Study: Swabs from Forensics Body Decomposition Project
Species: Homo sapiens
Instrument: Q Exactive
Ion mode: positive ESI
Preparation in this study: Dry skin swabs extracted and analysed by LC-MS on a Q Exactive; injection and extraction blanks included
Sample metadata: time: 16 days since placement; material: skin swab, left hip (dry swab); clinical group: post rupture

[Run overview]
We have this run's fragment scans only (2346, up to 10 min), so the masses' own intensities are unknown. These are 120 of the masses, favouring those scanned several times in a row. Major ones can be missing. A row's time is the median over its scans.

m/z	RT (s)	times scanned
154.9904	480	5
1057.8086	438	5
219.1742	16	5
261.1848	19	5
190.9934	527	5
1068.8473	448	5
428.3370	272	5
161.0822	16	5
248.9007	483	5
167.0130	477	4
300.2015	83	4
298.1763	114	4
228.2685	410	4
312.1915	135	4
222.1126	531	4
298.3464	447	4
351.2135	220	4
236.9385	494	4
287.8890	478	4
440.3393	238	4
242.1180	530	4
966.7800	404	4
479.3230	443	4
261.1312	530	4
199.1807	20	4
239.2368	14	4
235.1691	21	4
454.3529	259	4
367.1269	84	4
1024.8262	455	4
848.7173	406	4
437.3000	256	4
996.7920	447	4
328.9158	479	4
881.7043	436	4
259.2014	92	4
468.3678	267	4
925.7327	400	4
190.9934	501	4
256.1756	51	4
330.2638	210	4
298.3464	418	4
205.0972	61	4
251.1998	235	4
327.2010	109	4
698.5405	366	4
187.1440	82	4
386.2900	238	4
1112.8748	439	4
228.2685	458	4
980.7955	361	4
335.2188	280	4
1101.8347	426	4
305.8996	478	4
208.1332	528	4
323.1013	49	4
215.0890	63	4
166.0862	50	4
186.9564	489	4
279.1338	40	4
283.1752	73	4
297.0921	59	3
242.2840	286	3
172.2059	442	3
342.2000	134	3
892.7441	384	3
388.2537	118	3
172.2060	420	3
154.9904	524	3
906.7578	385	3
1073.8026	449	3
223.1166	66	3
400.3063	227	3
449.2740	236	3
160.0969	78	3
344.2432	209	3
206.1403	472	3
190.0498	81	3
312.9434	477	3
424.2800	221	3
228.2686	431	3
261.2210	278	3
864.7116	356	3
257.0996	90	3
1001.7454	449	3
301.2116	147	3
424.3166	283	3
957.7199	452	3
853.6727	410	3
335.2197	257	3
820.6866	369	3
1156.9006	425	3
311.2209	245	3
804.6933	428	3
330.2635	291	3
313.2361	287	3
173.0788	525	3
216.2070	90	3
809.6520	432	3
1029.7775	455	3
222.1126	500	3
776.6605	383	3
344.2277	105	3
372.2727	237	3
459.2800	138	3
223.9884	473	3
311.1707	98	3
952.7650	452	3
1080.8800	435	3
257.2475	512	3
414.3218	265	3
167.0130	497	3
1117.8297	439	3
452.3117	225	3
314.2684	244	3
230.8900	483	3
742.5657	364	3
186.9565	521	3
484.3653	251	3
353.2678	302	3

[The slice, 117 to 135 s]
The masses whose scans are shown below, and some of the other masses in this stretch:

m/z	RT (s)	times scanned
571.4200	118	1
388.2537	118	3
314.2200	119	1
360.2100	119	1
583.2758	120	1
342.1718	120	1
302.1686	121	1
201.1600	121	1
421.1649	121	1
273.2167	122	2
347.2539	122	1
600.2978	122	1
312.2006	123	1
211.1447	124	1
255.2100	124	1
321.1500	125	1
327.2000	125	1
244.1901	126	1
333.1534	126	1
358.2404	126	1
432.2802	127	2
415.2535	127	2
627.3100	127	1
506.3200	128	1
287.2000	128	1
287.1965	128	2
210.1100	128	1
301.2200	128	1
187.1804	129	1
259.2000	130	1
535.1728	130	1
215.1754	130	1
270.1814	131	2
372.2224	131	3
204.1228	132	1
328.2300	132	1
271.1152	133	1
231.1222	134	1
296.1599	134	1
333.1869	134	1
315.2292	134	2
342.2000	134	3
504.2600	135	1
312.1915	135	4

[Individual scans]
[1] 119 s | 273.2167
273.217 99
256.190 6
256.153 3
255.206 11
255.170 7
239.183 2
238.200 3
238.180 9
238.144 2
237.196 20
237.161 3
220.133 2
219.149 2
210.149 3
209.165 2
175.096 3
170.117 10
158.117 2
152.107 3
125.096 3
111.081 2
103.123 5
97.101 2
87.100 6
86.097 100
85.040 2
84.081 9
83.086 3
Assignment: Ion C14H29N2O3+, likely [M+H]+ of C14H28N2O3; structure open.
Annotated peaks: 84.081 = C5H10N+ | 86.097 = C5H12N+ | 103.123 = C5H15N2+ | 170.117 = C9H16NO2+ | 237.196 = C14H25N2O+ | 238.180 = C14H24NO2+ | 255.206 = C14H27N2O2+ | 256.190 = C14H26NO3+ | 273.217 = precursor
Possible structures for C14H28N2O3 [M+H]+ (probability): NCCCCCNC(=O)CCCCCCCC(=O)O (in silico) (20%) | not listed (80%)

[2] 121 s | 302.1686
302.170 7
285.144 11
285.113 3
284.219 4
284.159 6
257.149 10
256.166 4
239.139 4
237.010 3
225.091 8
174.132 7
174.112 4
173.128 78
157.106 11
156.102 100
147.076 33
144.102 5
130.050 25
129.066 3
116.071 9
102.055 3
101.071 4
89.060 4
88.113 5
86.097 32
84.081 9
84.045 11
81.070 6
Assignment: Fragments with one fitting formula: 147.076 C5H11N2O3+, 116.071 C5H10NO2+, 88.113 C5H14N+, 86.097 C5H12N+, 84.081 C5H10N+, 84.045 C4H6NO+, 81.070 C6H9+. Commonly read as 86.097 (leucine or isoleucine immonium), though other structures fit. Formula: undetermined. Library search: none.

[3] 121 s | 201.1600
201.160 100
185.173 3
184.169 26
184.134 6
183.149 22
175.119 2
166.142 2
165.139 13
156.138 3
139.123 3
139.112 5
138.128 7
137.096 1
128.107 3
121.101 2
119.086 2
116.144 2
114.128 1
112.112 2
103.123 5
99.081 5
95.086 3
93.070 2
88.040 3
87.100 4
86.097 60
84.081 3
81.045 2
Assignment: Ion C10H21N2O2+, likely [M+H]+ of C10H20N2O2; structure open.
Annotated peaks: 84.081 = C5H10N+ | 86.097 = C5H12N+ | 88.040 = C3H6NO2+ | 95.086 = C7H11+ | 99.081 = C6H11O+ | 103.123 = C5H15N2+ | 128.107 = C7H14NO+ | 138.128 = C9H16N+ | 139.112 = C9H15O+ | 139.123 = C8H15N2+ | 156.138 = C9H18NO+ | 165.139 = C10H17N2+ | 183.149 = C10H19N2O+ | 184.134 = C10H18NO2+ | 201.160 = precursor
Possible structures for C10H20N2O2 [M+H]+ (probability): CC(=O)CCC(=O)NCCCCCN (in silico) (13%) | not listed (87%)

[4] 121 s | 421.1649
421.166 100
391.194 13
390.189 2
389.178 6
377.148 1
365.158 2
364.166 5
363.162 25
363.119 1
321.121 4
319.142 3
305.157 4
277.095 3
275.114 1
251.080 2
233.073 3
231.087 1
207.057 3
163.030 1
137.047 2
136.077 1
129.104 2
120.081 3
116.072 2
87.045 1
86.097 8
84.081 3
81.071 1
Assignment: Fragments with one fitting formula: 120.081 C8H10N+, 86.097 C5H12N+, 84.081 C5H10N+. Commonly read as 86.097 (leucine or isoleucine immonium), though other structures fit. Formula: undetermined. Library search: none.

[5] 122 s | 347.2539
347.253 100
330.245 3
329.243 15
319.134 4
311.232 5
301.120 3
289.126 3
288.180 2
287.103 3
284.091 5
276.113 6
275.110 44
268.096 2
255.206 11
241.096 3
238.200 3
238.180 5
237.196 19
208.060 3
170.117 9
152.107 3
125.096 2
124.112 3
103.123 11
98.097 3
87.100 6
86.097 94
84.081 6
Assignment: Ion C17H35N2O5+, likely [M+H]+ of C17H34N2O5; structure open.
Annotated peaks: 84.081 = C5H10N+ | 86.097 = C5H12N+ | 103.123 = C5H15N2+ | 170.117 = C9H16NO2+ | 237.196 = C14H25N2O+ | 238.180 = C14H24NO2+ | 255.206 = C14H27N2O2+ | 311.232 = C17H31N2O3+ | 329.243 = C17H33N2O4+ | 347.253 = precursor
Possible structures for C17H34N2O5 [M+H]+ (probability): NCCCCCNC(=O)CCCCCCCC(=O)OCC(O)CO (in silico) (13%) | NCCCCNC(=O)CCCCCCCCC(=O)OCC(O)CO (in silico) (4%) | not listed (83%)

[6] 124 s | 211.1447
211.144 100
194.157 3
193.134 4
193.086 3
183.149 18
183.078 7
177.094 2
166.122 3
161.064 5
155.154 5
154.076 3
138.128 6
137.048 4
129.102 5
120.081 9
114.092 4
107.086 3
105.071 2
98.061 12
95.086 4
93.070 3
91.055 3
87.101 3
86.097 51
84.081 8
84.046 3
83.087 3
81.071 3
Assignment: Best ion formula, uncertain: C11H19N2O2+.
Annotated peaks: 81.071 = C6H9+ | 84.081 = C5H10N+ | 86.097 = C5H12N+ | 91.055 = C7H7+ | 93.070 = C7H9+ | 95.086 = C7H11+ | 98.061 = C5H8NO+ | 107.086 = C8H11+ | 114.092 = C6H12NO+ | 120.081 = C8H10N+ | 129.102 = C6H13N2O+ | 138.128 = C9H16N+ | 155.154 = C9H19N2+ | 166.122 = C10H16NO+ | 183.149 = C10H19N2O+ | 193.134 = C11H17N2O+ | 211.144 = precursor

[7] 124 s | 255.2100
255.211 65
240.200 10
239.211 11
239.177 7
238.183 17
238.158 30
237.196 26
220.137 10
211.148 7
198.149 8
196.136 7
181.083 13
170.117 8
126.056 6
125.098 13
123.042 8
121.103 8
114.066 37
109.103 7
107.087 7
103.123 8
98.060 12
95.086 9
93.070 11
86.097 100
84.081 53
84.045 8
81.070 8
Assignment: Mass differences fit NH3 to 238.183. Fragments with one fitting formula: 95.086 C7H11+, 93.070 C7H9+, 81.070 C6H9+. Formula: undetermined. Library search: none.

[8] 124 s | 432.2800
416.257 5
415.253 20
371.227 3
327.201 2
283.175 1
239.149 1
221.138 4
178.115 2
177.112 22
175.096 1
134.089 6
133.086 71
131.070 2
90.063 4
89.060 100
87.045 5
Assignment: [M+NH4]+ of C18H38O10, probably Nonaethylene glycol, OCCOCCOCCOCCOCCOCCOCCOCCOCCO. Likely class: Organooxygen compounds.
Annotated peaks: 87.045 = C4H7O2+ | 89.060 = C4H9O2+ | 133.086 = C6H13O3+ | 177.112 = C8H17O4+ | 415.253 = C18H39O10+
Possible structures for C18H38O10 [M+NH4]+ (probability): Nonaethylene glycol, OCCOCCOCCOCCOCCOCCOCCOCCOCCO (88%) | not listed (12%)

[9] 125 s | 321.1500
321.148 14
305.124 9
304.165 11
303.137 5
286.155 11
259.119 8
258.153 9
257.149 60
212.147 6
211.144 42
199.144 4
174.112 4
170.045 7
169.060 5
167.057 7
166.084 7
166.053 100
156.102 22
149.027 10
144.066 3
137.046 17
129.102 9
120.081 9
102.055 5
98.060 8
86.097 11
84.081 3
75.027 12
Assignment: Fragments with one fitting formula: 120.081 C8H10N+, 98.060 C5H8NO+, 86.097 C5H12N+. Formula: undetermined. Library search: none.

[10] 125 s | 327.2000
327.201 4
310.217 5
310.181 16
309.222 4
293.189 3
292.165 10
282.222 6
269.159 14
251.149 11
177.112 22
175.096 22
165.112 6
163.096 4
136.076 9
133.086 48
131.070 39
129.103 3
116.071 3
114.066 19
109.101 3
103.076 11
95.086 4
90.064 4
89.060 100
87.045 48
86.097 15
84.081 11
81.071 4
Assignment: Mass differences fit H2O + NH3 to 292.165. Fragments with one fitting formula: 103.076 C5H11O2+, 89.060 C4H9O2+, 87.045 C4H7O2+, 86.097 C5H12N+, 84.081 C5H10N+. Commonly read as 89.060 (polyethylene glycol unit), 86.097 (leucine or isoleucine immonium), though other structures fit. Formula: undetermined. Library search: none.

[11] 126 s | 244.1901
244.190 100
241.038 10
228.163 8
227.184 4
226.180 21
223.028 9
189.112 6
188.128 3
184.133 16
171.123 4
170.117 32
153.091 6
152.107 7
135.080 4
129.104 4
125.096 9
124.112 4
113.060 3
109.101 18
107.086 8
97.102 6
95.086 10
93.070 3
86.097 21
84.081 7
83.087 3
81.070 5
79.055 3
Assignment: Ion C13H26NO3+, likely [M+H]+ of C13H25NO3; structure open.
Annotated peaks: 79.055 = C6H7+ | 81.070 = C6H9+ | 84.081 = C5H10N+ | 86.097 = C5H12N+ | 93.070 = C7H9+ | 95.086 = C7H11+ | 97.102 = C7H13+ | 107.086 = C8H11+ | 109.101 = C8H13+ | 113.060 = C6H9O2+ | 124.112 = C8H14N+ | 125.096 = C8H13O+ | 170.117 = C9H16NO2+ | 184.133 = C10H18NO2+ | 188.128 = C9H18NO3+ | 226.180 = C13H24NO2+ | 244.190 = precursor

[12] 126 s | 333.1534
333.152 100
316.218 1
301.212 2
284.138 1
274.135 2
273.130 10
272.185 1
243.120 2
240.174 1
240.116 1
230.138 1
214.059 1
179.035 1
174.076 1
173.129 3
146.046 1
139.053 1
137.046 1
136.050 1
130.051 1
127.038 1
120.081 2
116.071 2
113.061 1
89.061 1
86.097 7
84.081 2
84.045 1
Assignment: Fragments with one fitting formula: 120.081 C8H10N+, 116.071 C5H10NO2+, 86.097 C5H12N+, 84.081 C5H10N+, 84.045 C4H6NO+. Commonly read as 120.081 (phenylalanine immonium), 86.097 (leucine or isoleucine immonium), 84.081 (lysine or pipecolate immonium), though other structures fit. Formula: undetermined. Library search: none.

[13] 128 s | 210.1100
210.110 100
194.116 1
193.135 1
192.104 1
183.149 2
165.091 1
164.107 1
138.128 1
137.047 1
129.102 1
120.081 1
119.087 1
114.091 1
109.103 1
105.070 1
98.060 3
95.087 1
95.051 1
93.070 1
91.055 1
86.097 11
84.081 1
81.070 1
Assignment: Ion C9H17NNaO3+, likely [M+Na]+ of C9H17NO3; structure open. Another ion of the same compound would help confirm this.
Annotated peaks: 81.070 = C6H9+ | 84.081 = C5H10N+ | 86.097 = C5H12N+ | 91.055 = C7H7+ | 93.070 = C7H9+ | 98.060 = C5H8NO+ | 105.070 = C8H9+ | 114.091 = C6H12NO+ | 120.081 = C8H10N+ | 210.110 = precursor

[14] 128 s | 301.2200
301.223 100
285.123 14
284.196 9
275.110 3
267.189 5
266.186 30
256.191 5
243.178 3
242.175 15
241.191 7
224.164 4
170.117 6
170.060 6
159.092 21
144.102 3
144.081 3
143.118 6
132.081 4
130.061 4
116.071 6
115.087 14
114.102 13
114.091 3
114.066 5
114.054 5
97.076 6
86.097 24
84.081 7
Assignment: Fragments with one fitting formula: 97.076 C5H9N2+, 86.097 C5H12N+, 84.081 C5H10N+. Commonly read as 86.097 (leucine or isoleucine immonium), 84.081 (lysine or pipecolate immonium), though other structures fit. Formula: undetermined. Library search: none.

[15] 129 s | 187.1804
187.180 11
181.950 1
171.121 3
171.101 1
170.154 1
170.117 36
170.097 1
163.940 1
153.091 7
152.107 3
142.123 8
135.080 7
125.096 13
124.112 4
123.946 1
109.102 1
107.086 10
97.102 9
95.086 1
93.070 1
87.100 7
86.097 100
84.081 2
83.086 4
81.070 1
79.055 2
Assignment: Ion C10H23N2O+, likely [M+H]+ of C10H22N2O; structure open.
Annotated peaks: 86.097 = C5H12N+ | 97.102 = C7H13+ | 142.123 = C8H16NO+ | 187.180 = precursor

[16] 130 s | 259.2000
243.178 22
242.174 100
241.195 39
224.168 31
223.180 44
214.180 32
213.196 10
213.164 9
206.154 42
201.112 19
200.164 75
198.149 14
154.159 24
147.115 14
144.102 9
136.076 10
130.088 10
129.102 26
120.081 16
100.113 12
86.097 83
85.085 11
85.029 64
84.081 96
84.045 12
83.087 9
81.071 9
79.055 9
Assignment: Mass differences fit NH3 to 242.174, 2 H2O to 223.180, CH3NO to 214.180, CH2O2 to 213.196. Formula candidates: C13H27N2O3+, score 0.76. The first would be C13H26N2O3 as [M+H]+. Assuming C13H27N2O3+: fragments: 242.174 C13H24NO3+, 223.180 C13H23N2O+, 214.180 C12H24NO2+, 213.196 C12H25N2O+, 206.154 C13H20NO+, 200.164 C11H22NO2+, 198.149 C11H20NO2+, 154.159 C10H20N+, 144.102 C7H14NO2+, 136.076 C8H10NO+, 129.102 C6H13N2O+, 120.081 C8H10N+, 100.113 C6H14N+, 86.097 C5H12N+, 85.029 C4H5O2+, 84.081 C5H10N+, 84.045 C4H6NO+, 81.071 C6H9+, 79.055 C6H7+. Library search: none.

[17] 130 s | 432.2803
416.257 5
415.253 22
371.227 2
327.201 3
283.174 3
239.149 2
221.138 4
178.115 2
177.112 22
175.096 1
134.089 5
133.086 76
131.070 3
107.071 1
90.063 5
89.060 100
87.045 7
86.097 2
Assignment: [M+NH4]+ of C18H38O10, probably Nonaethylene glycol, OCCOCCOCCOCCOCCOCCOCCOCCOCCO. Likely class: Organooxygen compounds.
Annotated peaks: 87.045 = C4H7O2+ | 89.060 = C4H9O2+ | 133.086 = C6H13O3+ | 177.112 = C8H17O4+ | 415.253 = C18H39O10+
Possible structures for C18H38O10 [M+NH4]+ (probability): Nonaethylene glycol, OCCOCCOCCOCCOCCOCCOCCOCCOCCO (88%) | not listed (12%)

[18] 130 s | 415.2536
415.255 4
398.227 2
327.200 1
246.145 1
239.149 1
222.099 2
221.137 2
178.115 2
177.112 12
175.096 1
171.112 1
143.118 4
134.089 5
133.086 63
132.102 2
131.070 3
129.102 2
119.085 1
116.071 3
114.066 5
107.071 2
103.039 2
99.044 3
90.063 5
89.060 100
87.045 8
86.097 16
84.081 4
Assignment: Elutes with scan 8, and the two masses fit one molecule, C18H38O10, as [M+NH4]+ there and [M+H]+ here. From this scan alone: Fragments with one fitting formula: 89.060 C4H9O2+, 87.045 C4H7O2+, 86.097 C5H12N+. Commonly read as 89.060 (polyethylene glycol unit), 86.097 (leucine or isoleucine immonium), though other structures fit. Formula candidates: C19H35N4O6+, score 0.45. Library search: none.

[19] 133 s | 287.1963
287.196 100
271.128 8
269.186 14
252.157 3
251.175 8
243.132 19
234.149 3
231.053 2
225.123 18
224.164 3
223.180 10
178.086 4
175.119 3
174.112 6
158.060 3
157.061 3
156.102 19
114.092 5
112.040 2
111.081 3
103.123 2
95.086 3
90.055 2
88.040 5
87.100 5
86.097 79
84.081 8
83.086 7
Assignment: Ion C14H27N2O4+, likely [M+H]+ of C14H26N2O4; structure open.
Annotated peaks: 83.086 = C6H11+ | 84.081 = C5H10N+ | 86.097 = C5H12N+ | 88.040 = C3H6NO2+ | 114.092 = C6H12NO+ | 156.102 = C8H14NO2+ | 157.061 = C6H9N2O3+ | 174.112 = C8H16NO3+ | 223.180 = C13H23N2O+ | 225.123 = C11H17N2O3+ | 251.175 = C14H23N2O2+ | 269.186 = C14H25N2O3+ | 287.196 = precursor

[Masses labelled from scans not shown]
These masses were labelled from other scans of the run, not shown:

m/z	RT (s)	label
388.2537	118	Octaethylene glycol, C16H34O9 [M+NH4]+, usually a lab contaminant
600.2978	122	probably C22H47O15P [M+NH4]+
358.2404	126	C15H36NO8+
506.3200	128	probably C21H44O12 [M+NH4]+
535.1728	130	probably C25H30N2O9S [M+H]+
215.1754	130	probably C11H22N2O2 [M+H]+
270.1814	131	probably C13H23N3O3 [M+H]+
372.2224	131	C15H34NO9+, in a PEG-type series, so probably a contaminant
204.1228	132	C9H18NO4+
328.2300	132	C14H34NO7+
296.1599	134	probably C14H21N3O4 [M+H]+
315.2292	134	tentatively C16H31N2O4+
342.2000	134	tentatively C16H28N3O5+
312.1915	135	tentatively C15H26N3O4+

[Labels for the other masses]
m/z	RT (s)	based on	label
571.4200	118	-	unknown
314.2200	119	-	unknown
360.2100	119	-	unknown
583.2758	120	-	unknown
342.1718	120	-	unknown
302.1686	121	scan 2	unknown
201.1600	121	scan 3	probably C10H20N2O2 [M+H]+
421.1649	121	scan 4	unknown
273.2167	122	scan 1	probably C14H28N2O3 [M+H]+
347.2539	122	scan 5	probably C17H34N2O5 [M+H]+
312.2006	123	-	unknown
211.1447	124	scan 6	tentatively C11H19N2O2+
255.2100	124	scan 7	unknown
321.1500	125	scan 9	unknown
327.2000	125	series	probably a PEG-type polymer or detergent, one of a series 44.026 Da apart in neutral mass
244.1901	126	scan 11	probably C13H25NO3 [M+H]+
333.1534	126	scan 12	unknown
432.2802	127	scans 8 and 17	likely Nonaethylene glycol, C18H38O10 [M+NH4]+, usually a lab contaminant
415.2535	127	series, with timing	probably [M+H]+ of the molecule that gives 432.2802 (likely Nonaethylene glycol), usually a lab contaminant
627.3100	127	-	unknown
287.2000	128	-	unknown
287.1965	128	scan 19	probably C14H26N2O4 [M+H]+
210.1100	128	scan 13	probably C9H17NO3 [M+Na]+
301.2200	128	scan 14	unknown
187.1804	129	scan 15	probably C10H22N2O [M+H]+
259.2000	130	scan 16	unknown
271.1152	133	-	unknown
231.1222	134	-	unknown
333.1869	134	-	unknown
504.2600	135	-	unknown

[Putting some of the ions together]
- At 127 s, 2 masses probably come from one molecule, likely Nonaethylene glycol (C18H38O10), usually a lab contaminant: 432.2802 [M+NH4]+ and 415.2535 [M+H]+.